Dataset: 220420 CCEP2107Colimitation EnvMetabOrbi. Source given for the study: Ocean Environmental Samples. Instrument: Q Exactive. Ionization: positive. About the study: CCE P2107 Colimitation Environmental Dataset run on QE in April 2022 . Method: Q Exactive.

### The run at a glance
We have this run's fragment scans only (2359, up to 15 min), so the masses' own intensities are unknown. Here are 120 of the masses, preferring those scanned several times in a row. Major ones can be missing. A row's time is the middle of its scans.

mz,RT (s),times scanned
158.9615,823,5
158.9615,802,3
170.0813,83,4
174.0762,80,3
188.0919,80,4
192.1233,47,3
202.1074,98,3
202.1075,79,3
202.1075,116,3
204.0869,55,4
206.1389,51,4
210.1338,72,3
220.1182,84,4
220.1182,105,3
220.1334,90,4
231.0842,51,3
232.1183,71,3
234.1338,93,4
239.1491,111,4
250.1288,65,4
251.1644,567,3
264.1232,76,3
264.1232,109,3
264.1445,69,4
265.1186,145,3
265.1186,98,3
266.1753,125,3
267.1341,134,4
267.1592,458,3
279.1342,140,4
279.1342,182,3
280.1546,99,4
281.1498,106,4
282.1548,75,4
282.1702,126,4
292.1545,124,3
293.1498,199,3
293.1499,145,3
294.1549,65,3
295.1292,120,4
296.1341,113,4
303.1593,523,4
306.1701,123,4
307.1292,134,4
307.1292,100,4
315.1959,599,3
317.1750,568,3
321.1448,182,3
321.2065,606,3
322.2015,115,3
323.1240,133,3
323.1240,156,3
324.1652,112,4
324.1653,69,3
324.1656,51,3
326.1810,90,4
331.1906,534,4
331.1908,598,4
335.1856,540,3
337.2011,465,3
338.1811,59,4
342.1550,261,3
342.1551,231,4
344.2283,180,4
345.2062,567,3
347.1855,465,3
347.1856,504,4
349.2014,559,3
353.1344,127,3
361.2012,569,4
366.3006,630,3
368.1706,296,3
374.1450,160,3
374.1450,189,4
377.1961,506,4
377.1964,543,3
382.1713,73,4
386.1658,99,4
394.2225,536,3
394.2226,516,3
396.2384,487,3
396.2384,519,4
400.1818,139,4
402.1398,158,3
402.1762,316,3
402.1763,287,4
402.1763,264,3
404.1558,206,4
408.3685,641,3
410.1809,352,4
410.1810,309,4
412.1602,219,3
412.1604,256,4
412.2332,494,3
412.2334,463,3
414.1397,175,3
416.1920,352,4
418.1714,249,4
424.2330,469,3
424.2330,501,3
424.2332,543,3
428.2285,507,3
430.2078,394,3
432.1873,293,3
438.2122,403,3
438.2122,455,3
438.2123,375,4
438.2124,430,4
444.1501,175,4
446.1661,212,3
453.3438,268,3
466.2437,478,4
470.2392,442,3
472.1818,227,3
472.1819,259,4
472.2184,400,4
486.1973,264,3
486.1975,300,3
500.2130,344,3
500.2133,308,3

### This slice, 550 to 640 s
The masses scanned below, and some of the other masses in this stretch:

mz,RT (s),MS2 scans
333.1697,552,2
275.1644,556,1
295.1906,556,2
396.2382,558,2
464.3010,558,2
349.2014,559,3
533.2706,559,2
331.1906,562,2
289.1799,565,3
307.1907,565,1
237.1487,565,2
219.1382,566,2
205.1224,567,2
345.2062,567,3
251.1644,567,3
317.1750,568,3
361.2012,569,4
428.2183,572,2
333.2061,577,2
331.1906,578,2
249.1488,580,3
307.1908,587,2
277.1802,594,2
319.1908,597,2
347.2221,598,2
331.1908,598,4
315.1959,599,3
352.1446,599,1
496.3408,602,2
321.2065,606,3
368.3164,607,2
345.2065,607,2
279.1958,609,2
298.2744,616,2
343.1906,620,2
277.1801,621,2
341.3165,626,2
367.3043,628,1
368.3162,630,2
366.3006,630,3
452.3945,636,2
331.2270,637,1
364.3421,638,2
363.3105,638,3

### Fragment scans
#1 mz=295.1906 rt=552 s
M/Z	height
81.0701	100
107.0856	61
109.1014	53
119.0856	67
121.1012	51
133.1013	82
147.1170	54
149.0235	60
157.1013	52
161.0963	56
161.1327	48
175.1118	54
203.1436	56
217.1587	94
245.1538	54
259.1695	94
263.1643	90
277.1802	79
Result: C17H27O4+; most likely C17H26O4 as [M+H]+. No structure assigned.
Peak assignments: 81.0701 C6H9+ | 107.0856 C8H11+ | 109.1014 C8H13+ | 119.0856 C9H11+ | 121.1012 C9H13+ | 133.1013 C10H13+ | 147.1170 C11H15+ | 149.0235 C8H5O3+ | 157.1013 C12H13+ | 161.0963 C11H13O+ | 161.1327 C12H17+ | 175.1118 C12H15O+ | 203.1436 C14H19O+ (C3H8O3 lost) | 217.1587 C15H21O+ (C2H6O3 lost) | 245.1538 C16H21O2+ | 259.1695 C17H23O2+ (2 H2O lost) | 263.1643 C16H23O3+ (CH4O lost) | 277.1802 C17H25O3+ (H2O lost)

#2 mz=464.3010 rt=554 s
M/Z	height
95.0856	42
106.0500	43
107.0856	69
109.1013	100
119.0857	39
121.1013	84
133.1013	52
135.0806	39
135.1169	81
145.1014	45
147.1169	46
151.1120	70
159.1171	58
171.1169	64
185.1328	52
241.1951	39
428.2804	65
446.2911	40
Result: Composition C26H42NO6+; not identified further.
Peak assignments: 95.0856 C7H11+ | 106.0500 C3H8NO3+ | 107.0856 C8H11+ | 109.1013 C8H13+ | 119.0857 C9H11+ | 121.1013 C9H13+ | 133.1013 C10H13+ | 135.0806 C9H11O+ | 135.1169 C10H15+ | 145.1014 C11H13+ | 147.1169 C11H15+ | 151.1120 C10H15O+ | 159.1171 C12H15+ | 171.1169 C13H15+ | 185.1328 C14H17+ | 241.1951 C18H25+ | 428.2804 C26H38NO4+ (2 H2O lost) | 446.2911 C26H40NO5+ (H2O lost)

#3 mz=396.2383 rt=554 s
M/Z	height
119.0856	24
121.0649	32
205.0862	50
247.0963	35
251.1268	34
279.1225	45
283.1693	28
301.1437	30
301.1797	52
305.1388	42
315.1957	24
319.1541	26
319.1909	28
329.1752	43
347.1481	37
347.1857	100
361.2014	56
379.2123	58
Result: C21H34NO6+; most likely C21H30O6 as [M+NH4]+. No structure assigned.
Peak assignments: 119.0856 C9H11+ | 121.0649 C8H9O+ | 205.0862 C12H13O3+ | 279.1225 C15H19O5+ | 283.1693 C19H23O2+ | 301.1437 C18H21O4+ | 301.1797 C19H25O3+ | 315.1957 C20H27O3+ | 319.1541 C18H23O5+ | 319.1909 C19H27O4+ (C2H7NO2 lost) | 329.1752 C20H25O4+ | 347.1857 C20H27O5+ | 361.2014 C21H29O5+ (H2O + NH3 lost) | 379.2123 C21H31O6+ (NH3 lost)

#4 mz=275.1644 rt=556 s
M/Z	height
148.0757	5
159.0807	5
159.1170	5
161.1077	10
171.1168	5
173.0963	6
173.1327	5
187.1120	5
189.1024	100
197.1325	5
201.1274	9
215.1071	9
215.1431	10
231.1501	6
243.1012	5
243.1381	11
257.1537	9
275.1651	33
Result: Ion formula probably C17H23O3+. Much of the strong signal is not assigned to this ion.

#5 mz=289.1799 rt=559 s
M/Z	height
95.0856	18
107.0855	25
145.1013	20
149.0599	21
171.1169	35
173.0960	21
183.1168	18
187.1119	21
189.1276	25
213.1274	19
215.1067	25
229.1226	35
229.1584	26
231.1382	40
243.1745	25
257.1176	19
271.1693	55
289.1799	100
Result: Composition C18H25O3+; not identified further.
Peak assignments: 95.0856 C7H11+ | 107.0855 C8H11+ | 145.1013 C11H13+ | 149.0599 C9H9O2+ | 171.1169 C13H15+ | 173.0960 C12H13O+ | 183.1168 C14H15+ | 187.1119 C13H15O+ | 189.1276 C13H17O+ | 213.1274 C15H17O+ (C3H8O2 lost) | 215.1067 C14H15O2+ (C4H10O lost) | 229.1226 C15H17O2+ (C3H8O lost) | 229.1584 C16H21O+ (C2H4O2 lost) | 231.1382 C15H19O2+ (C3H6O lost) | 243.1745 C17H23O+ (CH2O2 lost) | 271.1693 C18H23O2+ (H2O lost) | 289.1799 C18H25O3+ precursor

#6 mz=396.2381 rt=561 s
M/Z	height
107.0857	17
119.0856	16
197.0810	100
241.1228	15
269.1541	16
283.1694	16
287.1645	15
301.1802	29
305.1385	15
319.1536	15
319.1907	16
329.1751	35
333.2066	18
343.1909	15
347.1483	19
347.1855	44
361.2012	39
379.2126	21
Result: C21H34NO6+; most likely C21H30O6 as [M+NH4]+. No structure assigned.
Ranked candidates for C21H30O6 [M+NH4]+: Nigakilactone a, COC1=CC(C)C2CC3OC(=O)CC4C(C)C(O)C(O)C(C2(C)C1=O)C34C: 0.12 | not listed: 0.88
Peak assignments: 107.0857 C8H11+ | 119.0856 C9H11+ | 197.0810 C10H13O4+ | 269.1541 C18H21O2+ | 283.1694 C19H23O2+ | 287.1645 C18H23O3+ | 301.1802 C19H25O3+ | 319.1536 C18H23O5+ | 319.1907 C19H27O4+ (C2H7NO2 lost) | 329.1751 C20H25O4+ | 333.2066 C20H29O4+ (CH5NO2 lost) | 343.1909 C21H27O4+ (2 H2O + NH3 lost) | 347.1855 C20H27O5+ | 361.2012 C21H29O5+ (H2O + NH3 lost) | 379.2126 C21H31O6+ (NH3 lost)

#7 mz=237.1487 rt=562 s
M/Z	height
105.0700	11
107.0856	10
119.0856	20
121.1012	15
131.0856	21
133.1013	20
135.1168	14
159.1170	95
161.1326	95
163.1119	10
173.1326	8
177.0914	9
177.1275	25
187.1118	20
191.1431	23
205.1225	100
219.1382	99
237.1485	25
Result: C14H21O3+; most likely C14H20O3 as [M+H]+. No structure assigned.
Peak assignments: 105.0700 C8H9+ | 107.0856 C8H11+ | 119.0856 C9H11+ | 121.1012 C9H13+ | 131.0856 C10H11+ | 133.1013 C10H13+ | 135.1168 C10H15+ | 159.1170 C12H15+ (C2H6O3 lost) | 161.1326 C12H17+ (C2H4O3 lost) | 163.1119 C11H15O+ (C3H6O2 lost) | 173.1326 C13H17+ (CH2O2 + H2O lost) | 177.0914 C11H13O2+ (C3H8O lost) | 177.1275 C12H17O+ (C2H4O2 lost) | 187.1118 C13H15O+ | 191.1431 C13H19O+ (CH2O2 lost) | 205.1225 C13H17O2+ (CH4O lost) | 219.1382 C14H19O2+ (H2O lost) | 237.1485 C14H21O3+ precursor

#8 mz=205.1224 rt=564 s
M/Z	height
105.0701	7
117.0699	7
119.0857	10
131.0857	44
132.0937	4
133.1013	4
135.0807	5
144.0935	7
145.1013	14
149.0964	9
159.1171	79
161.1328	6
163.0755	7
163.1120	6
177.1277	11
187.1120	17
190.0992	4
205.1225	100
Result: Composition C13H17O2+; not identified further.
Peak assignments: 105.0701 C8H9+ | 117.0699 C9H9+ (C4H8O2 lost) | 119.0857 C9H11+ (C4H6O2 lost) | 131.0857 C10H11+ (C3H6O2 lost) | 133.1013 C10H13+ (C3H4O2 lost) | 135.0807 C9H11O+ (C4H6O lost) | 145.1013 C11H13+ (C2H4O2 lost) | 149.0964 C10H13O+ (C3H4O lost) | 159.1171 C12H15+ (CH2O2 lost) | 161.1328 C12H17+ (CO2 lost) | 163.0755 C10H11O2+ (C3H6 lost) | 163.1120 C11H15O+ (C2H2O lost) | 177.1277 C12H17O+ (CO lost) | 187.1120 C13H15O+ (H2O lost) | 205.1225 C13H17O2+ precursor

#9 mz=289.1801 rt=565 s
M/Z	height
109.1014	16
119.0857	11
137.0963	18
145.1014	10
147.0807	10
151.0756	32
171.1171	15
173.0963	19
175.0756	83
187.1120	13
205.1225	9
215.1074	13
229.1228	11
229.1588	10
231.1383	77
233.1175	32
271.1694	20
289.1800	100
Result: Composition C18H25O3+; not identified further.
Peak assignments: 109.1014 C8H13+ | 119.0857 C9H11+ | 137.0963 C9H13O+ | 145.1014 C11H13+ | 147.0807 C10H11O+ | 151.0756 C9H11O2+ | 171.1171 C13H15+ | 173.0963 C12H13O+ | 175.0756 C11H11O2+ | 187.1120 C13H15O+ | 205.1225 C13H17O2+ (C5H8O lost) | 215.1074 C14H15O2+ (C4H10O lost) | 229.1228 C15H17O2+ (C3H8O lost) | 229.1588 C16H21O+ (C2H4O2 lost) | 231.1383 C15H19O2+ (C3H6O lost) | 233.1175 C14H17O3+ (C4H8 lost) | 271.1694 C18H23O2+ (H2O lost) | 289.1800 C18H25O3+ precursor

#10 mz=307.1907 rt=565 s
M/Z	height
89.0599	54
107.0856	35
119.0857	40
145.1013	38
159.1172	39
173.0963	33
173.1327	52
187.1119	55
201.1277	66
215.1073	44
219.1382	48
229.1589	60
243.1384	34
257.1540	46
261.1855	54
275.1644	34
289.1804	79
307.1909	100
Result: Composition C18H27O4+; not identified further.
Peak assignments: 107.0856 C8H11+ | 119.0857 C9H11+ | 145.1013 C11H13+ | 159.1172 C12H15+ | 173.0963 C12H13O+ | 173.1327 C13H17+ | 187.1119 C13H15O+ | 201.1277 C14H17O+ | 219.1382 C14H19O2+ (C4H8O2 lost) | 229.1589 C16H21O+ (C2H6O3 lost) | 243.1384 C16H19O2+ | 257.1540 C17H21O2+ | 261.1855 C17H25O2+ (CH2O2 lost) | 275.1644 C17H23O3+ (CH4O lost) | 289.1804 C18H25O3+ (H2O lost) | 307.1909 C18H27O4+ precursor

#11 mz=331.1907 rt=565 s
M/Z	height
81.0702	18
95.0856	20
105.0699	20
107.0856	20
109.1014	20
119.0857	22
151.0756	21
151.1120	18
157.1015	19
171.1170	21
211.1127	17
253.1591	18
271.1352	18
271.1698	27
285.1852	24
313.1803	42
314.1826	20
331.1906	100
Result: Composition C20H27O4+; not identified further.
Peak assignments: 81.0702 C6H9+ | 95.0856 C7H11+ | 105.0699 C8H9+ | 107.0856 C8H11+ | 109.1014 C8H13+ | 119.0857 C9H11+ | 151.0756 C9H11O2+ | 151.1120 C10H15O+ | 157.1015 C12H13+ | 171.1170 C13H15+ | 211.1127 C15H15O+ | 253.1591 C18H21O+ (C2H6O3 lost) | 271.1698 C18H23O2+ (C2H4O2 lost) | 285.1852 C19H25O2+ (CH2O2 lost) | 313.1803 C20H25O3+ (H2O lost) | 331.1906 C20H27O4+ precursor

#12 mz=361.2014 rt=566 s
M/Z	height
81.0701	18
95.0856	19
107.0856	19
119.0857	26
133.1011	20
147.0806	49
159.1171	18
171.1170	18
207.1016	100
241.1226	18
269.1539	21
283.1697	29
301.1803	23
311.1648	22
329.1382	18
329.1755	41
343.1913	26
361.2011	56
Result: Composition C21H29O5+; not identified further.
Peak assignments: 81.0701 C6H9+ | 95.0856 C7H11+ | 107.0856 C8H11+ | 119.0857 C9H11+ | 133.1011 C10H13+ | 147.0806 C10H11O+ | 159.1171 C12H15+ | 171.1170 C13H15+ | 207.1016 C12H15O3+ | 241.1226 C16H17O2+ | 269.1539 C18H21O2+ (C3H8O3 lost) | 283.1697 C19H23O2+ (C2H6O3 lost) | 301.1803 C19H25O3+ (C2H4O2 lost) | 311.1648 C20H23O3+ | 329.1755 C20H25O4+ (CH4O lost) | 343.1913 C21H27O4+ (H2O lost) | 361.2011 C21H29O5+ precursor

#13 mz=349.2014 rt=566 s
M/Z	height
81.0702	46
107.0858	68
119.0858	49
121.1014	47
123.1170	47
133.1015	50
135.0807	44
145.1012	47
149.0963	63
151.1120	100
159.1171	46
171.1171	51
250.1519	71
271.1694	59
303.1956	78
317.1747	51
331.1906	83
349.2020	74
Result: C20H29O5+; most likely C20H28O5 as [M+H]+. No structure assigned.
Peak assignments: 81.0702 C6H9+ | 107.0858 C8H11+ | 119.0858 C9H11+ | 121.1014 C9H13+ | 123.1170 C9H15+ | 133.1015 C10H13+ | 135.0807 C9H11O+ | 145.1012 C11H13+ | 149.0963 C10H13O+ | 151.1120 C10H15O+ | 159.1171 C12H15+ | 171.1171 C13H15+ | 271.1694 C18H23O2+ (C2H6O3 lost) | 303.1956 C19H27O3+ (CH2O2 lost) | 317.1747 C19H25O4+ (CH4O lost) | 331.1906 C20H27O4+ (H2O lost) | 349.2020 C20H29O5+ precursor

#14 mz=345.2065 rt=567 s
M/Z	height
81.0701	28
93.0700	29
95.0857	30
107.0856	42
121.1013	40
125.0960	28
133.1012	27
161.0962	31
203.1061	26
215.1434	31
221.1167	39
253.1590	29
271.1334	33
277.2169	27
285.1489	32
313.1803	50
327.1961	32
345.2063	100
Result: Composition C21H29O4+; not identified further.
Peak assignments: 81.0701 C6H9+ | 93.0700 C7H9+ | 95.0857 C7H11+ | 107.0856 C8H11+ | 121.1013 C9H13+ | 125.0960 C8H13O+ | 133.1012 C10H13+ | 161.0962 C11H13O+ | 203.1061 C13H15O2+ | 215.1434 C15H19O+ | 221.1167 C13H17O3+ | 253.1590 C18H21O+ (C3H8O3 lost) | 271.1334 C17H19O3+ (C4H10O lost) | 285.1489 C18H21O3+ (C3H8O lost) | 313.1803 C20H25O3+ (CH4O lost) | 327.1961 C21H27O3+ (H2O lost) | 345.2063 C21H29O4+ precursor

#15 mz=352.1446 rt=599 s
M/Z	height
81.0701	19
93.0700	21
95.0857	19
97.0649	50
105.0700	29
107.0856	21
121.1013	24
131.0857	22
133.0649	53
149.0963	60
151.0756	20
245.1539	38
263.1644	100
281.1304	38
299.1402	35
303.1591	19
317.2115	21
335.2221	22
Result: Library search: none. No formula scored well. Fragments with one fitting formula: 151.0756 C9H11O2+, 149.0963 C10H13O+, 131.0857 C10H11+, 121.1013 C9H13+, 107.0856 C8H11+, 105.0700 C8H9+, 97.0649 C6H9O+, 95.0857 C7H11+, 93.0700 C7H9+, 81.0701 C6H9+.

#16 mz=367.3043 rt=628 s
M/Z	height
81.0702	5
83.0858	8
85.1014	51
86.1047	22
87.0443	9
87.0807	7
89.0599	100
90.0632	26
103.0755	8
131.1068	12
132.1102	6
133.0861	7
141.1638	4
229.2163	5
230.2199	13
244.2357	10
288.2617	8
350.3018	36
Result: Ion formula probably C22H40NO3+. What was isolated is the M+1 isotope of that ion.

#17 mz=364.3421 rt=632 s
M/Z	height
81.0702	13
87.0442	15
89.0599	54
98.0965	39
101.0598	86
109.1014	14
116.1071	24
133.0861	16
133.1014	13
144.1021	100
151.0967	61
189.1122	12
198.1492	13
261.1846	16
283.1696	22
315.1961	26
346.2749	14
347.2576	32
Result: Ion formula probably C20H46NO4+. This scan alone may not settle the call.
Peak assignments: 81.0702 C6H9+ | 87.0442 C4H7O2+ | 101.0598 C5H9O2+ | 109.1014 C8H13+ | 133.1014 C10H13+ | 151.0967 C6H15O4+

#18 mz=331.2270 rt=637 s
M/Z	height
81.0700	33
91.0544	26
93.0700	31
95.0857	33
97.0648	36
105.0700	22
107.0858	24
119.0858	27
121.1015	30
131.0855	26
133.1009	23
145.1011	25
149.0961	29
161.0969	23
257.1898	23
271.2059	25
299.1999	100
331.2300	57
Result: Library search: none. No formula scored well. Neutral losses: CH4O to 299.1999, C2H4O2 to 271.2059. Fragments with one fitting formula: 149.0961 C10H13O+, 145.1011 C11H13+, 131.0855 C10H11+, 121.1015 C9H13+, 119.0858 C9H11+, 107.0858 C8H11+, 105.0700 C8H9+, 97.0648 C6H9O+, 95.0857 C7H11+, 93.0700 C7H9+, 91.0544 C7H7+, 81.0700 C6H9+. Commonly read as 91.0544 (benzyl or tropylium), though other structures fit.

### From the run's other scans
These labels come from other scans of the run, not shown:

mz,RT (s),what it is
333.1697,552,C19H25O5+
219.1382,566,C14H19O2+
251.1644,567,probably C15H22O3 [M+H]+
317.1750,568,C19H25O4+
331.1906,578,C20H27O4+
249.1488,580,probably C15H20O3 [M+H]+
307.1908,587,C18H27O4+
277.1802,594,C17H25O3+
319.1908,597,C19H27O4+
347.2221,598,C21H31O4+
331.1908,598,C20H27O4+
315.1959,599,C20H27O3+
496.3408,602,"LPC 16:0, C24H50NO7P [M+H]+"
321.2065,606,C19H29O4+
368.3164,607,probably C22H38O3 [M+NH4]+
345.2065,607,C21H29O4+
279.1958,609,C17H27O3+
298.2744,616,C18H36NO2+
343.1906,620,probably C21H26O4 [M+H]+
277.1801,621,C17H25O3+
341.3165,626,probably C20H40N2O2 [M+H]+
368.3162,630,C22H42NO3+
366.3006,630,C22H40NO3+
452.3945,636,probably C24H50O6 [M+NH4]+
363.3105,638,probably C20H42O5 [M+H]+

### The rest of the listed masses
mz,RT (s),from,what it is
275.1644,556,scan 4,tentatively C17H23O3+ (the spectrum may be mixed)
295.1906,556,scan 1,probably C17H26O4 [M+H]+
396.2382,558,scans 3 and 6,probably C21H30O6 [M+NH4]+
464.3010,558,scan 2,C26H42NO6+
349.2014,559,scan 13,probably C20H28O5 [M+H]+
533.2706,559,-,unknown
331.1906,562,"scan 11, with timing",probably [M+H-H2O]+ of the molecule that gives 349.2014 (C20H28O5)
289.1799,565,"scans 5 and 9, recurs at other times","C18H25O3+ (perhaps background, or a peak's tail)"
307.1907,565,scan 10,C18H27O4+
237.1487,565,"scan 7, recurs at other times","probably C14H20O3 [M+H]+ (perhaps background, or a peak's tail)"
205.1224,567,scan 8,C13H17O2+
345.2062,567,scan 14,C21H29O4+
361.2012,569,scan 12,C21H29O5+
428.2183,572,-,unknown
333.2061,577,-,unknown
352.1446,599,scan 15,unknown
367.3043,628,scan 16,perhaps an isotope peak of C22H40NO3+
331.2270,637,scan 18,unknown
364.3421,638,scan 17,tentatively C20H46NO4+

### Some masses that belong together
- At 559 s, 2 masses probably come from one molecule, C20H28O5: 349.2014 [M+H]+ and 331.1906 [M+H-H2O]+.